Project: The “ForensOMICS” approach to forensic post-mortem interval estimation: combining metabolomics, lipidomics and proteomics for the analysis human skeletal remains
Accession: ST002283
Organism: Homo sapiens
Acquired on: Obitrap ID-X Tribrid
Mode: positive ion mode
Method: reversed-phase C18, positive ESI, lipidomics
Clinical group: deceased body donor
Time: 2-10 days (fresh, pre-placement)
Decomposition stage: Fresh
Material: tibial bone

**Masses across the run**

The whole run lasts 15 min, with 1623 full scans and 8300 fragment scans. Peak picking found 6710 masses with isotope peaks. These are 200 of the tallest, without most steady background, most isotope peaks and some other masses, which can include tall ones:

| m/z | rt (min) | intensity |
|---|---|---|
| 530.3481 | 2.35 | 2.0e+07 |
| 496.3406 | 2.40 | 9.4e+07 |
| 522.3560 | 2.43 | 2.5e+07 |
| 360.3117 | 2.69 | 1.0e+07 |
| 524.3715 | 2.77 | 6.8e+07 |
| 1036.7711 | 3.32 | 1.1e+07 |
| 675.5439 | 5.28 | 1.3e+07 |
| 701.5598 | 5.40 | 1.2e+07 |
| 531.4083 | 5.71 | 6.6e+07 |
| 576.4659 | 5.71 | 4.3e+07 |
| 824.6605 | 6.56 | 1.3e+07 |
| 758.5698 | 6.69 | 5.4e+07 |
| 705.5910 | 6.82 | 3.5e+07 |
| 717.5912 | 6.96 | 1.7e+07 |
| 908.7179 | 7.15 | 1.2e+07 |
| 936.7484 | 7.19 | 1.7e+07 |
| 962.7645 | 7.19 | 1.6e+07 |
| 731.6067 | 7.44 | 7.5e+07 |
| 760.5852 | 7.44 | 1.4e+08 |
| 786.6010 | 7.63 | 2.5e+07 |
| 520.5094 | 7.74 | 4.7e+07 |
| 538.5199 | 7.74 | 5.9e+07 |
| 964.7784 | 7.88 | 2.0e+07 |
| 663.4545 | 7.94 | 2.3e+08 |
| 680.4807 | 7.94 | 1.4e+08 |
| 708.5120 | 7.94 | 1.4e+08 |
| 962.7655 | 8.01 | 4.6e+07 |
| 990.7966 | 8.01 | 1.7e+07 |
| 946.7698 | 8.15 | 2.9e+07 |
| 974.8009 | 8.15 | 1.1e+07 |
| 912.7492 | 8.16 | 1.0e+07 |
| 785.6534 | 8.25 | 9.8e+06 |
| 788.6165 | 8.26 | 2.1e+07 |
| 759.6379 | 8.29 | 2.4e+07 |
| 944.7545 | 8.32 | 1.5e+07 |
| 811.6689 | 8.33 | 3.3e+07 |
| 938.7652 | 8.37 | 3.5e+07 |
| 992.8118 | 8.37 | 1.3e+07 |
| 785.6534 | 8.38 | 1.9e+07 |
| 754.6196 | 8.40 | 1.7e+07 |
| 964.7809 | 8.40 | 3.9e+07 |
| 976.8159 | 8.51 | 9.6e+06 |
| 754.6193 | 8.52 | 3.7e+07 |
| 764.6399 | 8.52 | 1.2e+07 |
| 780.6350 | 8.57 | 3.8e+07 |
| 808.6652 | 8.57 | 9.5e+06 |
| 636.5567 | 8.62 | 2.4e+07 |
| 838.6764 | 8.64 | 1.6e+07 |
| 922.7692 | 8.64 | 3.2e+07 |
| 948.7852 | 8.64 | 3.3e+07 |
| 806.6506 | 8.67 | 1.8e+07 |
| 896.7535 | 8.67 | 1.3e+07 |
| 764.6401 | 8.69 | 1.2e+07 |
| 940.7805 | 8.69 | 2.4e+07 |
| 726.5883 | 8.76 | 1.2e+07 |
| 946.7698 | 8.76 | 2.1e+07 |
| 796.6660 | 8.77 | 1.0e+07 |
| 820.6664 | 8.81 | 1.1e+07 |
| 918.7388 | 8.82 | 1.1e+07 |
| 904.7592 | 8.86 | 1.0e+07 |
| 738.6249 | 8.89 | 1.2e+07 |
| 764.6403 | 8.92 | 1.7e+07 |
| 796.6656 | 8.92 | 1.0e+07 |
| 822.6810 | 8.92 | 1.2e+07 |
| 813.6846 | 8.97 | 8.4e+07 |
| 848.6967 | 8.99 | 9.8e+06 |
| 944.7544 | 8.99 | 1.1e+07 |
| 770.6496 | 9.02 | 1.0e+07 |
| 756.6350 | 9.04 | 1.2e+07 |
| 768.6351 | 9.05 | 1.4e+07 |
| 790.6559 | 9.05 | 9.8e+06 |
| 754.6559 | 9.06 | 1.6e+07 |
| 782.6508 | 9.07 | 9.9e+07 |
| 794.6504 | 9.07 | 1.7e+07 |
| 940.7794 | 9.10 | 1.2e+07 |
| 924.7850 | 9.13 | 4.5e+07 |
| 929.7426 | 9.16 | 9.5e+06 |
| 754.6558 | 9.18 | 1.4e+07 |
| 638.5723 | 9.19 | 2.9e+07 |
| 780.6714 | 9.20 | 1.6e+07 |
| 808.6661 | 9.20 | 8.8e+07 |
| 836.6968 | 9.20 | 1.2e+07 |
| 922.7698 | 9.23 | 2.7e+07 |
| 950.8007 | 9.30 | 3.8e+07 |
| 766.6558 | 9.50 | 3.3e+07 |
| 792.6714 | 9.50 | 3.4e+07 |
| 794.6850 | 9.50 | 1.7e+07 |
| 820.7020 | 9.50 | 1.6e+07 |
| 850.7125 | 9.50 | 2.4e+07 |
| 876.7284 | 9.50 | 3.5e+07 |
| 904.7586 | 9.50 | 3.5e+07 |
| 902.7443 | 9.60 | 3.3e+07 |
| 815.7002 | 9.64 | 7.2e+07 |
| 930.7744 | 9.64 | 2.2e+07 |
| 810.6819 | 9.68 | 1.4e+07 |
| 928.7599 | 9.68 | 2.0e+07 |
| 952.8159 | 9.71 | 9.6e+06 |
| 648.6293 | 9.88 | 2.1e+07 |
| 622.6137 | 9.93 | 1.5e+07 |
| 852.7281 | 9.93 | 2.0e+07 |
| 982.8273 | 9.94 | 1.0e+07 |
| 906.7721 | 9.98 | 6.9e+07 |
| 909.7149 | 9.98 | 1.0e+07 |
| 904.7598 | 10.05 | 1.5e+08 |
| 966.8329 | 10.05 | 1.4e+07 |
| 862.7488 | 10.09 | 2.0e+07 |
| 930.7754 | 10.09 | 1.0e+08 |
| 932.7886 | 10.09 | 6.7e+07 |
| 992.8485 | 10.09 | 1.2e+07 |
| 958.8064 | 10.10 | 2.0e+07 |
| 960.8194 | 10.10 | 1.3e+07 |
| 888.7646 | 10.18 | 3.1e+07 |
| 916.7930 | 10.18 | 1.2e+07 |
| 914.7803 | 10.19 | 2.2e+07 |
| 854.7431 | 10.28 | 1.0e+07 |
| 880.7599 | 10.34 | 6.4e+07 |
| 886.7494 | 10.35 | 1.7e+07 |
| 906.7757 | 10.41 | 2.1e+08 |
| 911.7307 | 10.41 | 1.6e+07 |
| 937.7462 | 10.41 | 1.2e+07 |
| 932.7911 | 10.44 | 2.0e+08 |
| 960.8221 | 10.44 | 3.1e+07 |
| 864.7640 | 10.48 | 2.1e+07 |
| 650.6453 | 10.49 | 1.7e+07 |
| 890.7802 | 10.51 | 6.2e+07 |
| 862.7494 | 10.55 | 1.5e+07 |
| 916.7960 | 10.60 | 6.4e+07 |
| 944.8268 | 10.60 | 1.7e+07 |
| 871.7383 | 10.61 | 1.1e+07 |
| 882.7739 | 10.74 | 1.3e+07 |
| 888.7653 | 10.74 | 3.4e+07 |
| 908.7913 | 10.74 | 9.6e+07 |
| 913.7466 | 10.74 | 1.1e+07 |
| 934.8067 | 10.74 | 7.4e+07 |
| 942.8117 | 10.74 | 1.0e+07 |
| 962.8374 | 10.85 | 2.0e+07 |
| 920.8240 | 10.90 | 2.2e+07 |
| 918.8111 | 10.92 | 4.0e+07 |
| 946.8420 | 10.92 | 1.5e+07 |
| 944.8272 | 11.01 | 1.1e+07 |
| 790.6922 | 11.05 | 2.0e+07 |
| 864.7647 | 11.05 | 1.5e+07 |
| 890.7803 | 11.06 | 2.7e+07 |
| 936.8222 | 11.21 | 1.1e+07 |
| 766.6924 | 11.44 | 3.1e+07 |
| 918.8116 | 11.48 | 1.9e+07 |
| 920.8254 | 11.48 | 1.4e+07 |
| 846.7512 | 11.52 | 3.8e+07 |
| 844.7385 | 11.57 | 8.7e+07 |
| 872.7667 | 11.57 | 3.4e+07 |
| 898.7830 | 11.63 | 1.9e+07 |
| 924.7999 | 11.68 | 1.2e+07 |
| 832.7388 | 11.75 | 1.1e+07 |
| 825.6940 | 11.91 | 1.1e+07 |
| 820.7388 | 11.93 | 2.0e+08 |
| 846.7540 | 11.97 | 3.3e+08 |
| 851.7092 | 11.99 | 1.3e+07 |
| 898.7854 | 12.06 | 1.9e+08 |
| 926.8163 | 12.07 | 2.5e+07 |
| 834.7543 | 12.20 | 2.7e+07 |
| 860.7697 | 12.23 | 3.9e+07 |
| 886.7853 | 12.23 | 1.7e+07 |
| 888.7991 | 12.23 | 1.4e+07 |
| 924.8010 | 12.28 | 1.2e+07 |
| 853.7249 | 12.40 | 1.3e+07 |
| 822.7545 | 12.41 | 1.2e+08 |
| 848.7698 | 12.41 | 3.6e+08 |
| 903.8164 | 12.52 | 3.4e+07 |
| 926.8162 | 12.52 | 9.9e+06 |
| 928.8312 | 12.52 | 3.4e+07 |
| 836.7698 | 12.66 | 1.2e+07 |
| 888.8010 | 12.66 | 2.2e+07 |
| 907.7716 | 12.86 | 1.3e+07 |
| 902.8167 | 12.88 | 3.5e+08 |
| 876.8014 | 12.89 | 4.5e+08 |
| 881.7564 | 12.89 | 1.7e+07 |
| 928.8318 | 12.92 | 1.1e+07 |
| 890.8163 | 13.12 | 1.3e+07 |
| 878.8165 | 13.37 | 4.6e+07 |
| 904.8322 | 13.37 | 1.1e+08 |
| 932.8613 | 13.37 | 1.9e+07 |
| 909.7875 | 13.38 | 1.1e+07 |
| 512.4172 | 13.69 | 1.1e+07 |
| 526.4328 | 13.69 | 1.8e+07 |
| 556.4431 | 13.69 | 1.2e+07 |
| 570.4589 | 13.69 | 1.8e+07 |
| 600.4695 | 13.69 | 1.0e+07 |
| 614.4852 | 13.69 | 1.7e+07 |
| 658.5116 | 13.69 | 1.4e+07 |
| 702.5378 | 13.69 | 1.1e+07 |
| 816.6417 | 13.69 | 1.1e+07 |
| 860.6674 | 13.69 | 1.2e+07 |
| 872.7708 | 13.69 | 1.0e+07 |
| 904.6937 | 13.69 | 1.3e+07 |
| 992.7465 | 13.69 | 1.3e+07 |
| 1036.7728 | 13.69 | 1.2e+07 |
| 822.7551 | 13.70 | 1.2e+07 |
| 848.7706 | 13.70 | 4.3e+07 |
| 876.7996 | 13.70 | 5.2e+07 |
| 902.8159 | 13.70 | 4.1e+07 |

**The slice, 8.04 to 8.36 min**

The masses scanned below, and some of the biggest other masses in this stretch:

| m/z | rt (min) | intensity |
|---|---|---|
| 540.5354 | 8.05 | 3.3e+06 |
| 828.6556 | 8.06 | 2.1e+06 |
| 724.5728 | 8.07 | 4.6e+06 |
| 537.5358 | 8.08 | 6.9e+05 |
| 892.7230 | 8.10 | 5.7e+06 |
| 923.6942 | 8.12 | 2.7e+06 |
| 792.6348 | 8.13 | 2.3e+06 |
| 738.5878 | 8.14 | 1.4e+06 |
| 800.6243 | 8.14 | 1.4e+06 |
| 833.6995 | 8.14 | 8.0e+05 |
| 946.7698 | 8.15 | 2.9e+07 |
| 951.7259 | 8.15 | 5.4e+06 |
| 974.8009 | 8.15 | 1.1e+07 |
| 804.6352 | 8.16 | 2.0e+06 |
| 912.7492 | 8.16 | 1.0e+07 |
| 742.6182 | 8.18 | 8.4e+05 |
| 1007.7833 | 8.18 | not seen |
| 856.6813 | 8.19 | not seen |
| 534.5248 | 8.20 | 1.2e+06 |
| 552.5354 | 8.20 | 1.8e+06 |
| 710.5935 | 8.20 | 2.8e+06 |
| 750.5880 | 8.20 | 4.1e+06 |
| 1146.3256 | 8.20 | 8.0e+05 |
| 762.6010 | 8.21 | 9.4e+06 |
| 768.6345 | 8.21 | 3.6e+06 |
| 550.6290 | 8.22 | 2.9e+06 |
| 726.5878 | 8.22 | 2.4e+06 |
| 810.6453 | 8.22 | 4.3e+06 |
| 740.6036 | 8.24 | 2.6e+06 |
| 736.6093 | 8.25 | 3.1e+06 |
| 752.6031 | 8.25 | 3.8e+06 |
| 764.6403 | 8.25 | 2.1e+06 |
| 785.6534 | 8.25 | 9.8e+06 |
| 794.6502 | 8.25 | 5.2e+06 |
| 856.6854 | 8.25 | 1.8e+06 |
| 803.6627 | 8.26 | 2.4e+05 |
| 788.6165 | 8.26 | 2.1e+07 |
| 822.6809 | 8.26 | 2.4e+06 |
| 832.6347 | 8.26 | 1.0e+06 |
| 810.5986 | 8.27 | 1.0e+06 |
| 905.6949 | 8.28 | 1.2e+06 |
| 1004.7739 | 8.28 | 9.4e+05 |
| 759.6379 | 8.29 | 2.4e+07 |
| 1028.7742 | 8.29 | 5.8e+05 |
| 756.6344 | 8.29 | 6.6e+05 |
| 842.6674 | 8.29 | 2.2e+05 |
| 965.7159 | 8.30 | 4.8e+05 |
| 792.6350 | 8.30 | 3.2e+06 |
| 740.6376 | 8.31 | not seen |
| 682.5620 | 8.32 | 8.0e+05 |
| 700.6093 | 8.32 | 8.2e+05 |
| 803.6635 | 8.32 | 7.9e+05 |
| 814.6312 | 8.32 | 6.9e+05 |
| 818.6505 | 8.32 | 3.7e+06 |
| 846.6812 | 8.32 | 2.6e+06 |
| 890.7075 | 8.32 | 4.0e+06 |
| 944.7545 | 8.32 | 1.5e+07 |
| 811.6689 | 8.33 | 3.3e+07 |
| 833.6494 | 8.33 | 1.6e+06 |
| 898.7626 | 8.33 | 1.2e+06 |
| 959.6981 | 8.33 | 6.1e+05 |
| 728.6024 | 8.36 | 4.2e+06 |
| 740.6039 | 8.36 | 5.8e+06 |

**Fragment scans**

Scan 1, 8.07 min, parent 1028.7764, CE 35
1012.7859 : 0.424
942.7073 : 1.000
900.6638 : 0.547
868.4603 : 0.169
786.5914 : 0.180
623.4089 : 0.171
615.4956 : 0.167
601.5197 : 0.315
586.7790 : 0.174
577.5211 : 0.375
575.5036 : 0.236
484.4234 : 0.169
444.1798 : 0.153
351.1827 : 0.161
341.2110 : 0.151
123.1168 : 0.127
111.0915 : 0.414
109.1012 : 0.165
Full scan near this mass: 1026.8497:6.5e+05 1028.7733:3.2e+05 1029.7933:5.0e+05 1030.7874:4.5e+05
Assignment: Low-mass fragments fit 123.1168 C9H15+, 111.0915 C6H11N2+, 109.1012 C8H13+. No confident formula. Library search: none.

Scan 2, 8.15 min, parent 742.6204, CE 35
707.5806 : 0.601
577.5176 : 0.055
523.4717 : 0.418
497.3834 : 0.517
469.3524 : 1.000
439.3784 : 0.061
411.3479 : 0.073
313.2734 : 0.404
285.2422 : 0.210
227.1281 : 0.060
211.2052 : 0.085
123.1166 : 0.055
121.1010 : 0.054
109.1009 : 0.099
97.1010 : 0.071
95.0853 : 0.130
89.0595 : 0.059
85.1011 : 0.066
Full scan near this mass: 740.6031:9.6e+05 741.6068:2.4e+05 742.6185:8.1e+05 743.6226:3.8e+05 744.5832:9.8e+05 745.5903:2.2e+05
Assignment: C43H84NO8+; most likely C43H80O8 as [M+NH4]+. No structure assigned. Class: Glycerolipids.
Annotated peaks:
- 707.5806 C43H79O7+
- 577.5176 C37H69O4+
- 523.4717 C33H63O4+
- 497.3834 C29H53O6+
- 469.3524 C27H49O6+
- 439.3784 C27H51O4+
- 411.3479 C25H47O4+
- 313.2734 C19H37O3+
- 285.2422 C17H33O3+
- 227.1281 C12H19O4+
- 211.2052 C14H27O+
- 123.1166 C9H15+
- 109.1009 C8H13+
- 97.1010 C7H13+
- 95.0853 C7H11+
- 85.1011 C6H13+

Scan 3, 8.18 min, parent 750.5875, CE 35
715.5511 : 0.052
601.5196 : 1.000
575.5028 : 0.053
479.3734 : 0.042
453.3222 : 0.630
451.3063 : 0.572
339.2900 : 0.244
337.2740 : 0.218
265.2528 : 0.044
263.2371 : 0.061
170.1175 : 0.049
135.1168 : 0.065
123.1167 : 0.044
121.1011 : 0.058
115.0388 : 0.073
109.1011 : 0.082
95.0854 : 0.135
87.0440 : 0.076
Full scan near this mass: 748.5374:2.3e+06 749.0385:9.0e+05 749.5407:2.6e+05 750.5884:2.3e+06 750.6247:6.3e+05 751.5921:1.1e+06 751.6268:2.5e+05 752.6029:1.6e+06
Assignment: Ion formula probably C44H80NO8+.
Annotated peaks:
- 715.5511 C44H75O7+
- 601.5196 C39H69O4+
- 575.5028 C37H67O4+
- 479.3734 C29H51O5+
- 453.3222 C26H45O6+
- 451.3063 C26H43O6+
- 339.2900 C21H39O3+
- 337.2740 C21H37O3+
- 265.2528 C18H33O+
- 263.2371 C18H31O+
- 170.1175 C9H16NO2+
- 135.1168 C10H15+
- 123.1167 C9H15+
- 115.0388 C5H7O3+
- 109.1011 C8H13+
- 95.0854 C7H11+
- 87.0440 C4H7O2+

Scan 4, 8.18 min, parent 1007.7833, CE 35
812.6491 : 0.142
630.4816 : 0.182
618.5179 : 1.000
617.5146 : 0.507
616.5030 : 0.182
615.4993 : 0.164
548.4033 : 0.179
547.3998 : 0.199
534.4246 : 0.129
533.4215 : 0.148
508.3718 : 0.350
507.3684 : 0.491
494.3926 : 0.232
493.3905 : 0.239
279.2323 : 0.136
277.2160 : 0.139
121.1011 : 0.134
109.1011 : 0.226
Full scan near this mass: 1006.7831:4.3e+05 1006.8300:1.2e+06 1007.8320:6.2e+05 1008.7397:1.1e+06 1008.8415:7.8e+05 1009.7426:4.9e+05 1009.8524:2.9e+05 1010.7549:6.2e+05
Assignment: Low-mass fragments fit 109.1011 C8H13+. No confident formula. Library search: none.

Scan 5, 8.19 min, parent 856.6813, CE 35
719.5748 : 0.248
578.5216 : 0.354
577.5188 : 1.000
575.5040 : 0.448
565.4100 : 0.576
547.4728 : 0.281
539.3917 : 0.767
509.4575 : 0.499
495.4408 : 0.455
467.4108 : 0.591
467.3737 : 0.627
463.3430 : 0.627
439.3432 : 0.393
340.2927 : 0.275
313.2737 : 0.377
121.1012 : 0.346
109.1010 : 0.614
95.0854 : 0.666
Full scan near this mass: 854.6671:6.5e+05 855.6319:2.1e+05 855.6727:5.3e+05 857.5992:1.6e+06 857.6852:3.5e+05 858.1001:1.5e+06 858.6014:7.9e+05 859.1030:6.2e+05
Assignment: Low-mass fragments fit 109.1010 C8H13+, 95.0854 C7H11+. No confident formula. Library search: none.

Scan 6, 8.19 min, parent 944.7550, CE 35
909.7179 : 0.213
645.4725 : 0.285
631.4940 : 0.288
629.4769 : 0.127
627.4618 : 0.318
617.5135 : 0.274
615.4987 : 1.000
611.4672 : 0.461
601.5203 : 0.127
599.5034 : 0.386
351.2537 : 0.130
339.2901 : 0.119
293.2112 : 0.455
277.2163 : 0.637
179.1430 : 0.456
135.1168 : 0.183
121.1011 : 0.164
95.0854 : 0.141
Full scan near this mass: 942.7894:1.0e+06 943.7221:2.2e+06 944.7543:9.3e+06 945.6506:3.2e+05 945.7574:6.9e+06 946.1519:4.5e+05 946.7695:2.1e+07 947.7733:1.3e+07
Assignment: C57H102NO9+; most likely C57H98O9 as [M+NH4]+. No structure assigned.
Annotated peaks:
- 909.7179 C57H97O8+
- 645.4725 C39H65O7+
- 631.4940 C39H67O6+
- 629.4769 C39H65O6+
- 627.4618 C39H63O6+
- 617.5135 C39H69O5+
- 615.4987 C39H67O5+
- 611.4672 C39H63O5+
- 601.5203 C39H69O4+
- 599.5034 C39H67O4+
- 351.2537 C21H35O4+
- 339.2901 C21H39O3+
- 293.2112 C18H29O3+
- 277.2163 C18H29O2+
- 179.1430 C12H19O+
- 135.1168 C10H15+
- 95.0854 C7H11+

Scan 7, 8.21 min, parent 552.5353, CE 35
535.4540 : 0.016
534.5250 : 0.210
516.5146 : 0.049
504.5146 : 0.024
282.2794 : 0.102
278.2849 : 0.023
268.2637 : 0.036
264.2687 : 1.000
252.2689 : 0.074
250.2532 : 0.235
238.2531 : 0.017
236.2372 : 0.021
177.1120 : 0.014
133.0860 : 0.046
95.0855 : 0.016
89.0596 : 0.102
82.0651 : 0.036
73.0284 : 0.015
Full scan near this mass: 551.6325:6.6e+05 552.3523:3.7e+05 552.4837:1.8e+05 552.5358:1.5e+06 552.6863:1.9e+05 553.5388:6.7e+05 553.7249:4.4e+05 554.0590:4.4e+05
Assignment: [M+H]+ of Cer 18:1;O2/17:0, C35H69NO3 (rule-based lipid annotation).
Annotated peaks:
- 534.5250 C35H68NO2+
- 516.5146 C35H66NO+
- 282.2794 C18H36NO+
- 264.2687 C18H34N+
- 252.2689 C17H34N+
- 250.2532 C17H32N+

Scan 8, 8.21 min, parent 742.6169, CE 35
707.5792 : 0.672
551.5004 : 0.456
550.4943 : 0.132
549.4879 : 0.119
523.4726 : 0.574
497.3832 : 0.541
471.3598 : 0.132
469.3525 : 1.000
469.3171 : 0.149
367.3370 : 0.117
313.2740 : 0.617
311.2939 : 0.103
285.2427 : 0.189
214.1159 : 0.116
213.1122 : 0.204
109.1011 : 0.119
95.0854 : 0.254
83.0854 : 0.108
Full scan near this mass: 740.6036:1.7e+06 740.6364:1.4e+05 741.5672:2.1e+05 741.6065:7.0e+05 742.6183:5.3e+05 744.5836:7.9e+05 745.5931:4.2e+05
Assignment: C43H84NO8+; most likely C43H80O8 as [M+NH4]+. No structure assigned. A better scan would help confirm this.
Annotated peaks:
- 707.5792 C43H79O7+
- 551.5004 C35H67O4+
- 549.4879 C35H65O4+
- 523.4726 C33H63O4+
- 497.3832 C29H53O6+
- 469.3525 C27H49O6+
- 367.3370 C27H43+
- 313.2740 C19H37O3+
- 311.2939 C20H39O2+
- 285.2427 C17H33O3+
- 213.1122 C11H17O4+
- 109.1011 C8H13+
- 95.0854 C7H11+
- 83.0854 C6H11+

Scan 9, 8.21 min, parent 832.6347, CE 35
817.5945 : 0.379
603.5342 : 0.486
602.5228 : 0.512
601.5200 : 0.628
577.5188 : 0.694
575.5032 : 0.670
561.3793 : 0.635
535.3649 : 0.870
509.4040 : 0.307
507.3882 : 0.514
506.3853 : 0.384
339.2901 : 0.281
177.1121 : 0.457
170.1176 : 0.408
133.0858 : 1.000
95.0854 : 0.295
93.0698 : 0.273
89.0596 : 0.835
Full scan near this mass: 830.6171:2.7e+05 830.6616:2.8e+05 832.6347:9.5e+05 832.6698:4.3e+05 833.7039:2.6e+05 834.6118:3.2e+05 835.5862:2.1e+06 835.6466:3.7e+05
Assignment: Ion formula probably C42H90NO14+. The call may need more than this one scan.

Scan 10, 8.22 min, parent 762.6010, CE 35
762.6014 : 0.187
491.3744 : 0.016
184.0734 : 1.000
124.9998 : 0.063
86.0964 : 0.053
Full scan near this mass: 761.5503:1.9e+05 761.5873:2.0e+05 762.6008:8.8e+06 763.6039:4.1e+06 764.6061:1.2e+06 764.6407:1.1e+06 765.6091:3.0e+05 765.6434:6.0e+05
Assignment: [M+H]+ of PC 34:0, C42H84NO8P.
Annotated peaks:
- 762.6014 precursor
- 184.0734 C5H15NO4P+
- 124.9998 C2H6O4P+
- 86.0964 C5H12N+

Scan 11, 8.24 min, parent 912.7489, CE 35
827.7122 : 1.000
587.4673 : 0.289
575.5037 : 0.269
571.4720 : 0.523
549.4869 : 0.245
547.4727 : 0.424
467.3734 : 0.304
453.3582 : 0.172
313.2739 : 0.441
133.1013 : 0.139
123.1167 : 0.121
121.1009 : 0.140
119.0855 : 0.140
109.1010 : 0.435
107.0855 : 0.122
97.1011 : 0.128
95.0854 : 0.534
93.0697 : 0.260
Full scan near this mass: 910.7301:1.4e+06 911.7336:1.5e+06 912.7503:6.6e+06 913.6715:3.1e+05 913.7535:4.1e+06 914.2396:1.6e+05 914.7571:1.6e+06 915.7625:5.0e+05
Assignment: Low-mass fragments fit 123.1167 C9H15+, 119.0855 C9H11+, 109.1010 C8H13+, 107.0855 C8H11+, 97.1011 C7H13+, 95.0854 C7H11+, 93.0697 C7H9+. No confident formula. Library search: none.

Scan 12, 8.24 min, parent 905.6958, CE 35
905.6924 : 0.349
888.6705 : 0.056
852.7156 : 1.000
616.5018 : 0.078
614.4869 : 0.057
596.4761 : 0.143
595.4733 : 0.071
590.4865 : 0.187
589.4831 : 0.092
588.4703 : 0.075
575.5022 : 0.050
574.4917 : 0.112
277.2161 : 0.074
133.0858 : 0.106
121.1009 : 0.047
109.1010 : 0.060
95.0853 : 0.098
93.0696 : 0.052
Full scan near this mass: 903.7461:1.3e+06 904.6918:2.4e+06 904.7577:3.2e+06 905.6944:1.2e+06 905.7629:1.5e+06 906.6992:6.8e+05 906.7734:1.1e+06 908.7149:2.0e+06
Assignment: Low-mass fragments fit 109.1010 C8H13+, 95.0853 C7H11+, 93.0696 C7H9+. No confident formula. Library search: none. The spectrum may be mixed.

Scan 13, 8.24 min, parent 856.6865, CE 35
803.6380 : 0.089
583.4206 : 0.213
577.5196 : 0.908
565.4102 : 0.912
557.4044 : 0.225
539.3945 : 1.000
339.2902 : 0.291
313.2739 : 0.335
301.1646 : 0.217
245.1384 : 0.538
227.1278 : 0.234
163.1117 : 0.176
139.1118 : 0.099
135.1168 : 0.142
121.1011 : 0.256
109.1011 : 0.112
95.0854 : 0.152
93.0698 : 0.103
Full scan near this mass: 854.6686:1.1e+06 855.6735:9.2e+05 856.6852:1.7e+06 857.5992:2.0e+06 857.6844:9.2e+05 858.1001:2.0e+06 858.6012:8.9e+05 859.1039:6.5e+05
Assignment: Ion formula probably C49H94NO10+.
Annotated peaks:
- 803.6380 C49H87O8+
- 583.4206 C33H59O8+
- 577.5196 C37H69O4+
- 557.4044 C31H57O8+
- 539.3945 C31H55O7+
- 339.2902 C21H39O3+
- 313.2739 C19H37O3+
- 301.1646 C15H25O6+
- 245.1384 C12H21O5+
- 227.1278 C12H19O4+
- 163.1117 C11H15O+
- 139.1118 C9H15O+
- 135.1168 C10H15+
- 109.1011 C8H13+
- 95.0854 C7H11+
- 93.0698 C7H9+

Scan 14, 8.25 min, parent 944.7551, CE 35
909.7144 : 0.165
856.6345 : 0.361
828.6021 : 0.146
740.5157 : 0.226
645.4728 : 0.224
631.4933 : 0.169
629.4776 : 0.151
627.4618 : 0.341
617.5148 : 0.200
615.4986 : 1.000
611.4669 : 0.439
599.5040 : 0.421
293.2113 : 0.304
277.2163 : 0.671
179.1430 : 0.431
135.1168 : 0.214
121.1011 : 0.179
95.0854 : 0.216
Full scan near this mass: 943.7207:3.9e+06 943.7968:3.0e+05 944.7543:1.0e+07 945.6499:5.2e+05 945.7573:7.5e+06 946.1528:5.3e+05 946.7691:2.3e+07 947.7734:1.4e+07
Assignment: Ion formula probably C57H102NO9+.
Annotated peaks:
- 909.7144 C57H97O8+
- 645.4728 C39H65O7+
- 631.4933 C39H67O6+
- 629.4776 C39H65O6+
- 627.4618 C39H63O6+
- 617.5148 C39H69O5+
- 615.4986 C39H67O5+
- 611.4669 C39H63O5+
- 599.5040 C39H67O4+
- 293.2113 C18H29O3+
- 277.2163 C18H29O2+
- 179.1430 C12H19O+
- 135.1168 C10H15+
- 95.0854 C7H11+

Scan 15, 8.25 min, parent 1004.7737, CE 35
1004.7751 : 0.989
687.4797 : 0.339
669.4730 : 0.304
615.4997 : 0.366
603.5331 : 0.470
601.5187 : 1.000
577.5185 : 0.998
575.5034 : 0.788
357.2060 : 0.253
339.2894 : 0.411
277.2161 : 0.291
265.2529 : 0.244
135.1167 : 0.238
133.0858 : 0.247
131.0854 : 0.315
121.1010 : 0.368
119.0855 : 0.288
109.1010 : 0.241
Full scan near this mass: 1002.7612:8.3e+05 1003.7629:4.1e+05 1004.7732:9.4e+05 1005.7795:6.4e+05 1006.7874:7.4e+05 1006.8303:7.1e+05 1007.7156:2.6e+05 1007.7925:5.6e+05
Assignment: Low-mass fragments fit 135.1167 C10H15+, 131.0854 C10H11+, 119.0855 C9H11+, 109.1010 C8H13+. No confident formula. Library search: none.

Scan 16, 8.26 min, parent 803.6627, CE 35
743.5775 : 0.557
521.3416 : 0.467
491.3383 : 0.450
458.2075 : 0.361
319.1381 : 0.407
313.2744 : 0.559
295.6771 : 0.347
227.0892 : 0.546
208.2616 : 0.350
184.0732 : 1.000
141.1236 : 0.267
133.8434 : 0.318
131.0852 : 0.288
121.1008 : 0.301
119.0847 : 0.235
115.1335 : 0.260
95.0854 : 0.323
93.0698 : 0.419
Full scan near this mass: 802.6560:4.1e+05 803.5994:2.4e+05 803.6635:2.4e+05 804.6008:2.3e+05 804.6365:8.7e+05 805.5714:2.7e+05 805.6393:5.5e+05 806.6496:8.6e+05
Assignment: A weak lead: SM 40:1;O3, C45H91N2O7P, [M+H]+. A better scan would help confirm this. The spectrum may be mixed.
Annotated peaks:
- 313.2744 C19H37O3+
- 184.0732 C5H15NO4P+
- 131.0852 C10H11+
- 119.0847 C9H11+
- 95.0854 C7H11+
- 93.0698 C7H9+

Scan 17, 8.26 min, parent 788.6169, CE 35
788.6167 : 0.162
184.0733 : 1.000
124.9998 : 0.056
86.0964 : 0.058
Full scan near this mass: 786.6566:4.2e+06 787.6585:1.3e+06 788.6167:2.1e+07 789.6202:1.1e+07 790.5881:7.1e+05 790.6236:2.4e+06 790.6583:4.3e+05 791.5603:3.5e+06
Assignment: [M+H]+ of PC 36:1, C44H86NO8P.
Annotated peaks:
- 788.6167 precursor
- 184.0733 C5H15NO4P+
- 124.9998 C2H6O4P+
- 86.0964 C5H12N+

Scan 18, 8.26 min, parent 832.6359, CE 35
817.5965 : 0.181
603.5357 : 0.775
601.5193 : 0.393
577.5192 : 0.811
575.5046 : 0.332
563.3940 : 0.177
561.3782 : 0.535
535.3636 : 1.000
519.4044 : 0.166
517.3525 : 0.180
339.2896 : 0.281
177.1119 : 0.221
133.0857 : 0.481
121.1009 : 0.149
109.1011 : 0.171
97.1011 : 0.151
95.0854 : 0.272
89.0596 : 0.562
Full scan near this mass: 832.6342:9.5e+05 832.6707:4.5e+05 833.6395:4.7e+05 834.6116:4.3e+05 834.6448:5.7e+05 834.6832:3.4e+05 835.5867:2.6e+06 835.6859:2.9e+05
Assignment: Low-mass fragments fit 109.1011 C8H13+, 97.1011 C7H13+, 95.0854 C7H11+, 89.0596 C4H9O2+. No confident formula. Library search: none.

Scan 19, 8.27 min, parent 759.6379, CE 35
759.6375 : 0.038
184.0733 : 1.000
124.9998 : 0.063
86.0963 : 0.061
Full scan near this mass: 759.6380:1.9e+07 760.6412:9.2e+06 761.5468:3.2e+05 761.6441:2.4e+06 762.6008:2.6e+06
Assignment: C43H88N2O6P+; most likely C43H87N2O6P as [M+H]+. No structure assigned. Class: Sphingolipids.
Annotated peaks:
- 759.6375 precursor
- 184.0733 C5H15NO4P+
- 124.9998 C2H6O4P+
- 86.0963 C5H12N+

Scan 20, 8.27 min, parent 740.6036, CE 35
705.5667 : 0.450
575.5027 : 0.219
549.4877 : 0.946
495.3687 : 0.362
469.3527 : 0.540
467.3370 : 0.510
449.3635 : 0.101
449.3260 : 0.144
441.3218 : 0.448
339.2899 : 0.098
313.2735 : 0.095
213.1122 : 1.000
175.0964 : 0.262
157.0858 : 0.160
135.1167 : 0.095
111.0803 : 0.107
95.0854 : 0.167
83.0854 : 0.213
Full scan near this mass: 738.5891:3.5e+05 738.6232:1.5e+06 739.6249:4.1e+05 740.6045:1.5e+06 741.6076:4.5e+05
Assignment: Ion formula probably C43H82NO8+.
Annotated peaks:
- 705.5667 C43H77O7+
- 575.5027 C37H67O4+
- 549.4877 C35H65O4+
- 495.3687 C29H51O6+
- 469.3527 C27H49O6+
- 467.3370 C27H47O6+
- 449.3635 C28H49O4+
- 441.3218 C25H45O6+
- 339.2899 C21H39O3+
- 313.2735 C19H37O3+
- 213.1122 C11H17O4+
- 175.0964 C8H15O4+
- 157.0858 C8H13O3+
- 135.1167 C10H15+
- 111.0803 C7H11O+
- 95.0854 C7H11+
- 83.0854 C6H11+

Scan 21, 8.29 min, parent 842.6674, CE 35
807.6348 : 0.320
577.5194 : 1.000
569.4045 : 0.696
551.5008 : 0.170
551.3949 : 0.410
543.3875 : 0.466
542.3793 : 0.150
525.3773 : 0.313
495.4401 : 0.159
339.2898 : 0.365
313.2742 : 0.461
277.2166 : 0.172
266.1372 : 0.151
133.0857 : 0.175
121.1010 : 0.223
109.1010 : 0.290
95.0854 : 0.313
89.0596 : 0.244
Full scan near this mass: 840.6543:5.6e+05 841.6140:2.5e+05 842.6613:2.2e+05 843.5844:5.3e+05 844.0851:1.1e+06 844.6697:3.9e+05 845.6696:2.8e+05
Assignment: Low-mass fragments fit 109.1010 C8H13+, 95.0854 C7H11+, 89.0596 C4H9O2+. No confident formula. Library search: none.

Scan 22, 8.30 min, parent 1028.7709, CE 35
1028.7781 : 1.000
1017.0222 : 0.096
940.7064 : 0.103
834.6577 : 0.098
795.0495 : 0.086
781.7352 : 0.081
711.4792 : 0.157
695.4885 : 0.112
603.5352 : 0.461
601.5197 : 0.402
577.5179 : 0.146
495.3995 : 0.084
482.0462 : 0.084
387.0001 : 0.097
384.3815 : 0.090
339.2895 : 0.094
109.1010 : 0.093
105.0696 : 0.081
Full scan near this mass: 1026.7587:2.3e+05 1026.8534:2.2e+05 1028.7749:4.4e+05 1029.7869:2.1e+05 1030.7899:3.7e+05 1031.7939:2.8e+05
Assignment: Low-mass fragments fit 109.1010 C8H13+, 105.0696 C8H9+. No confident formula. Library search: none.

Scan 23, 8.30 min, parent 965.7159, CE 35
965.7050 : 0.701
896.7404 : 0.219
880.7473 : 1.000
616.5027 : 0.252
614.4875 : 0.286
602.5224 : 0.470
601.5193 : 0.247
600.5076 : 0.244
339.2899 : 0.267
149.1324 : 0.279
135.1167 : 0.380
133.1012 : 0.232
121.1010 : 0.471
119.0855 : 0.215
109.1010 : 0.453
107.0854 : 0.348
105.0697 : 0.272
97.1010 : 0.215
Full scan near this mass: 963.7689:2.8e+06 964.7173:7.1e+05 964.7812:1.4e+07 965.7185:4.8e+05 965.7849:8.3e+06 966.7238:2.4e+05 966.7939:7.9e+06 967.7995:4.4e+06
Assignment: Low-mass fragments fit 149.1324 C11H17+, 135.1167 C10H15+, 119.0855 C9H11+, 109.1010 C8H13+, 107.0854 C8H11+, 105.0697 C8H9+, 97.1010 C7H13+. No confident formula. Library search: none. The spectrum may be mixed.

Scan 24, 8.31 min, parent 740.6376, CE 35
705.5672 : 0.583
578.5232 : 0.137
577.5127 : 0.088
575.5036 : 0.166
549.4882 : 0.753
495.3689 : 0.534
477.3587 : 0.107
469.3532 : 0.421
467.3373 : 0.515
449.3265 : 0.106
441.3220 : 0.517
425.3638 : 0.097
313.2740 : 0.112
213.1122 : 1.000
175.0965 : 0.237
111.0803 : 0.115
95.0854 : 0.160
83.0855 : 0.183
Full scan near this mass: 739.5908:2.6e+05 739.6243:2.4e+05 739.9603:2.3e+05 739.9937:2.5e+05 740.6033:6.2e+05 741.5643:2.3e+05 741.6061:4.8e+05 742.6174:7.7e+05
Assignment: Ion formula C44H86NO7+; adduct and structure open. A better scan would help confirm this.
Annotated peaks:
- 549.4882 C35H65O4+
- 469.3532 C27H49O6+
- 441.3220 C25H45O6+
- 425.3638 C26H49O4+
- 313.2740 C19H37O3+
- 213.1122 C11H17O4+
- 175.0965 C8H15O4+
- 111.0803 C7H11O+
- 95.0854 C7H11+
- 83.0855 C6H11+

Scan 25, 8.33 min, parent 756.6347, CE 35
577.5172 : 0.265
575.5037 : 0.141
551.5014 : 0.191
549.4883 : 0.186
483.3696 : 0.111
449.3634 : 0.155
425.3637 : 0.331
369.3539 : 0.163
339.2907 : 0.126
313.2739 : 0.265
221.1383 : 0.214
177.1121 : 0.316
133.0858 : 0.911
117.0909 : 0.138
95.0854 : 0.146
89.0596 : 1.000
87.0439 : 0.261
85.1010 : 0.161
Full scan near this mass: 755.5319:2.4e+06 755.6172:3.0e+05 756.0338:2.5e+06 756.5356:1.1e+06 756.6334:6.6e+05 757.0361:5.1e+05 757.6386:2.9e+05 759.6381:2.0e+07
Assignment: Ion formula probably C44H86NO8+. The spectrum may be mixed.
Annotated peaks:
- 577.5172 C37H69O4+
- 551.5014 C35H67O4+
- 549.4883 C35H65O4+
- 483.3696 C28H51O6+
- 425.3637 C26H49O4+
- 339.2907 C21H39O3+
- 313.2739 C19H37O3+
- 117.0909 C6H13O2+
- 95.0854 C7H11+
- 87.0439 C4H7O2+
- 85.1010 C6H13+

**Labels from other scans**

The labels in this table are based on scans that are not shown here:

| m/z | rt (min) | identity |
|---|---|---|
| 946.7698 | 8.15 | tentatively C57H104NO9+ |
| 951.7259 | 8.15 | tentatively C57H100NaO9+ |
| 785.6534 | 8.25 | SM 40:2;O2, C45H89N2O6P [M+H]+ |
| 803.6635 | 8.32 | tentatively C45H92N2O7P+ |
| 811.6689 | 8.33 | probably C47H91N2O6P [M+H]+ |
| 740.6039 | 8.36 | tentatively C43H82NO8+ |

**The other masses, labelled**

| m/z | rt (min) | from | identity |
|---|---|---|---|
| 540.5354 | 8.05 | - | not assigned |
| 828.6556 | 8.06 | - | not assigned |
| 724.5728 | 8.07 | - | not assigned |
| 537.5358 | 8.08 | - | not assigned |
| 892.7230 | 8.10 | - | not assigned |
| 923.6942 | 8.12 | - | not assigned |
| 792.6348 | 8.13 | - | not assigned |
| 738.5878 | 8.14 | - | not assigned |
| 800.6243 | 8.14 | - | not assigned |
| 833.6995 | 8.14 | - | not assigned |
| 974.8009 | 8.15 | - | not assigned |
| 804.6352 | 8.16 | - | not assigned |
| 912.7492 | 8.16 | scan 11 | not assigned |
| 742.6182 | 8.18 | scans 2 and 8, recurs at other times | probably C43H80O8 [M+NH4]+ (perhaps background, or a peak's tail) |
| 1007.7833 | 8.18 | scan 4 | not assigned |
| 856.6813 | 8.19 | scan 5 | not assigned |
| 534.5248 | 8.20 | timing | probably [M+H-H2O]+ of the molecule that gives 552.5354 (Cer 18:1;O2/17:0) |
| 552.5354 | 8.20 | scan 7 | Cer 18:1;O2/17:0, C35H69NO3 [M+H]+ |
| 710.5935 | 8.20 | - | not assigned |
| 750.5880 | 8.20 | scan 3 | tentatively C44H80NO8+ |
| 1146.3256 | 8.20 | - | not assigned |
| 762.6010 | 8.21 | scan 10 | PC 34:0, C42H84NO8P [M+H]+ |
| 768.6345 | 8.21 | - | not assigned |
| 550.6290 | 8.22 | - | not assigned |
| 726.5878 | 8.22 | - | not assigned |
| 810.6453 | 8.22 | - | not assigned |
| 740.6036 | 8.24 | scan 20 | tentatively C43H82NO8+ |
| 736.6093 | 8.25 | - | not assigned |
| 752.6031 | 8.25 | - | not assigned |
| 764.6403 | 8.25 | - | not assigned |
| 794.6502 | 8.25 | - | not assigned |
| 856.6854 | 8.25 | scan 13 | tentatively C49H94NO10+ |
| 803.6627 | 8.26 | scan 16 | tentatively SM 40:1;O3, C45H91N2O7P [M+H]+ (the spectrum may be mixed) |
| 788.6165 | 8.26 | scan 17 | PC 36:1, C44H86NO8P [M+H]+ |
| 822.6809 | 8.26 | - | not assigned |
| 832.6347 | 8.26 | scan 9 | tentatively C42H90NO14+ |
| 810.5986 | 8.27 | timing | probably [M+Na]+ of the molecule that gives 788.6165 (PC 36:1) |
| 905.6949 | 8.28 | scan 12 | not assigned |
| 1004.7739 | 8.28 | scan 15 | not assigned |
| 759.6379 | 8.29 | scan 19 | probably C43H87N2O6P [M+H]+ |
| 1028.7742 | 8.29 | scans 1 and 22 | not assigned |
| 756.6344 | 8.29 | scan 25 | tentatively C44H86NO8+ (the spectrum may be mixed) |
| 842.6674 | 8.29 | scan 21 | not assigned |
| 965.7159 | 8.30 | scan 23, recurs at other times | not assigned (perhaps background, or a peak's tail) |
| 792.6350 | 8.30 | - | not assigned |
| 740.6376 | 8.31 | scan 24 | probably C44H86NO7+ (not in the survey scan, so doubtful) |
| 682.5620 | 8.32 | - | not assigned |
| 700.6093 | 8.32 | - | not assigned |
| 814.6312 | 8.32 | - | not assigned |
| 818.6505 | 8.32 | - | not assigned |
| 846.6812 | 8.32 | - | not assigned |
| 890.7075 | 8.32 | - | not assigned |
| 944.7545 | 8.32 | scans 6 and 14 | probably C57H98O9 [M+NH4]+ |
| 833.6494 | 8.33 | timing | probably [M+Na]+ of the molecule that gives 811.6689 (C47H91N2O6P) |
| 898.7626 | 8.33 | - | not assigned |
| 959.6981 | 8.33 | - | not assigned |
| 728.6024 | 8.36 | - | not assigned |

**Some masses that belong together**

- At 8.20 min, 2 masses probably come from one molecule, Cer 18:1;O2/17:0 (C35H69NO3): 552.5354 [M+H]+ and 534.5248 [M+H-H2O]+.
- At 8.26 min, 2 masses probably come from one molecule, PC 36:1 (C44H86NO8P): 788.6165 [M+H]+ and 810.5986 [M+Na]+.
- At 8.33 min, 2 masses probably come from one molecule, C47H91N2O6P: 811.6689 [M+H]+ and 833.6494 [M+Na]+.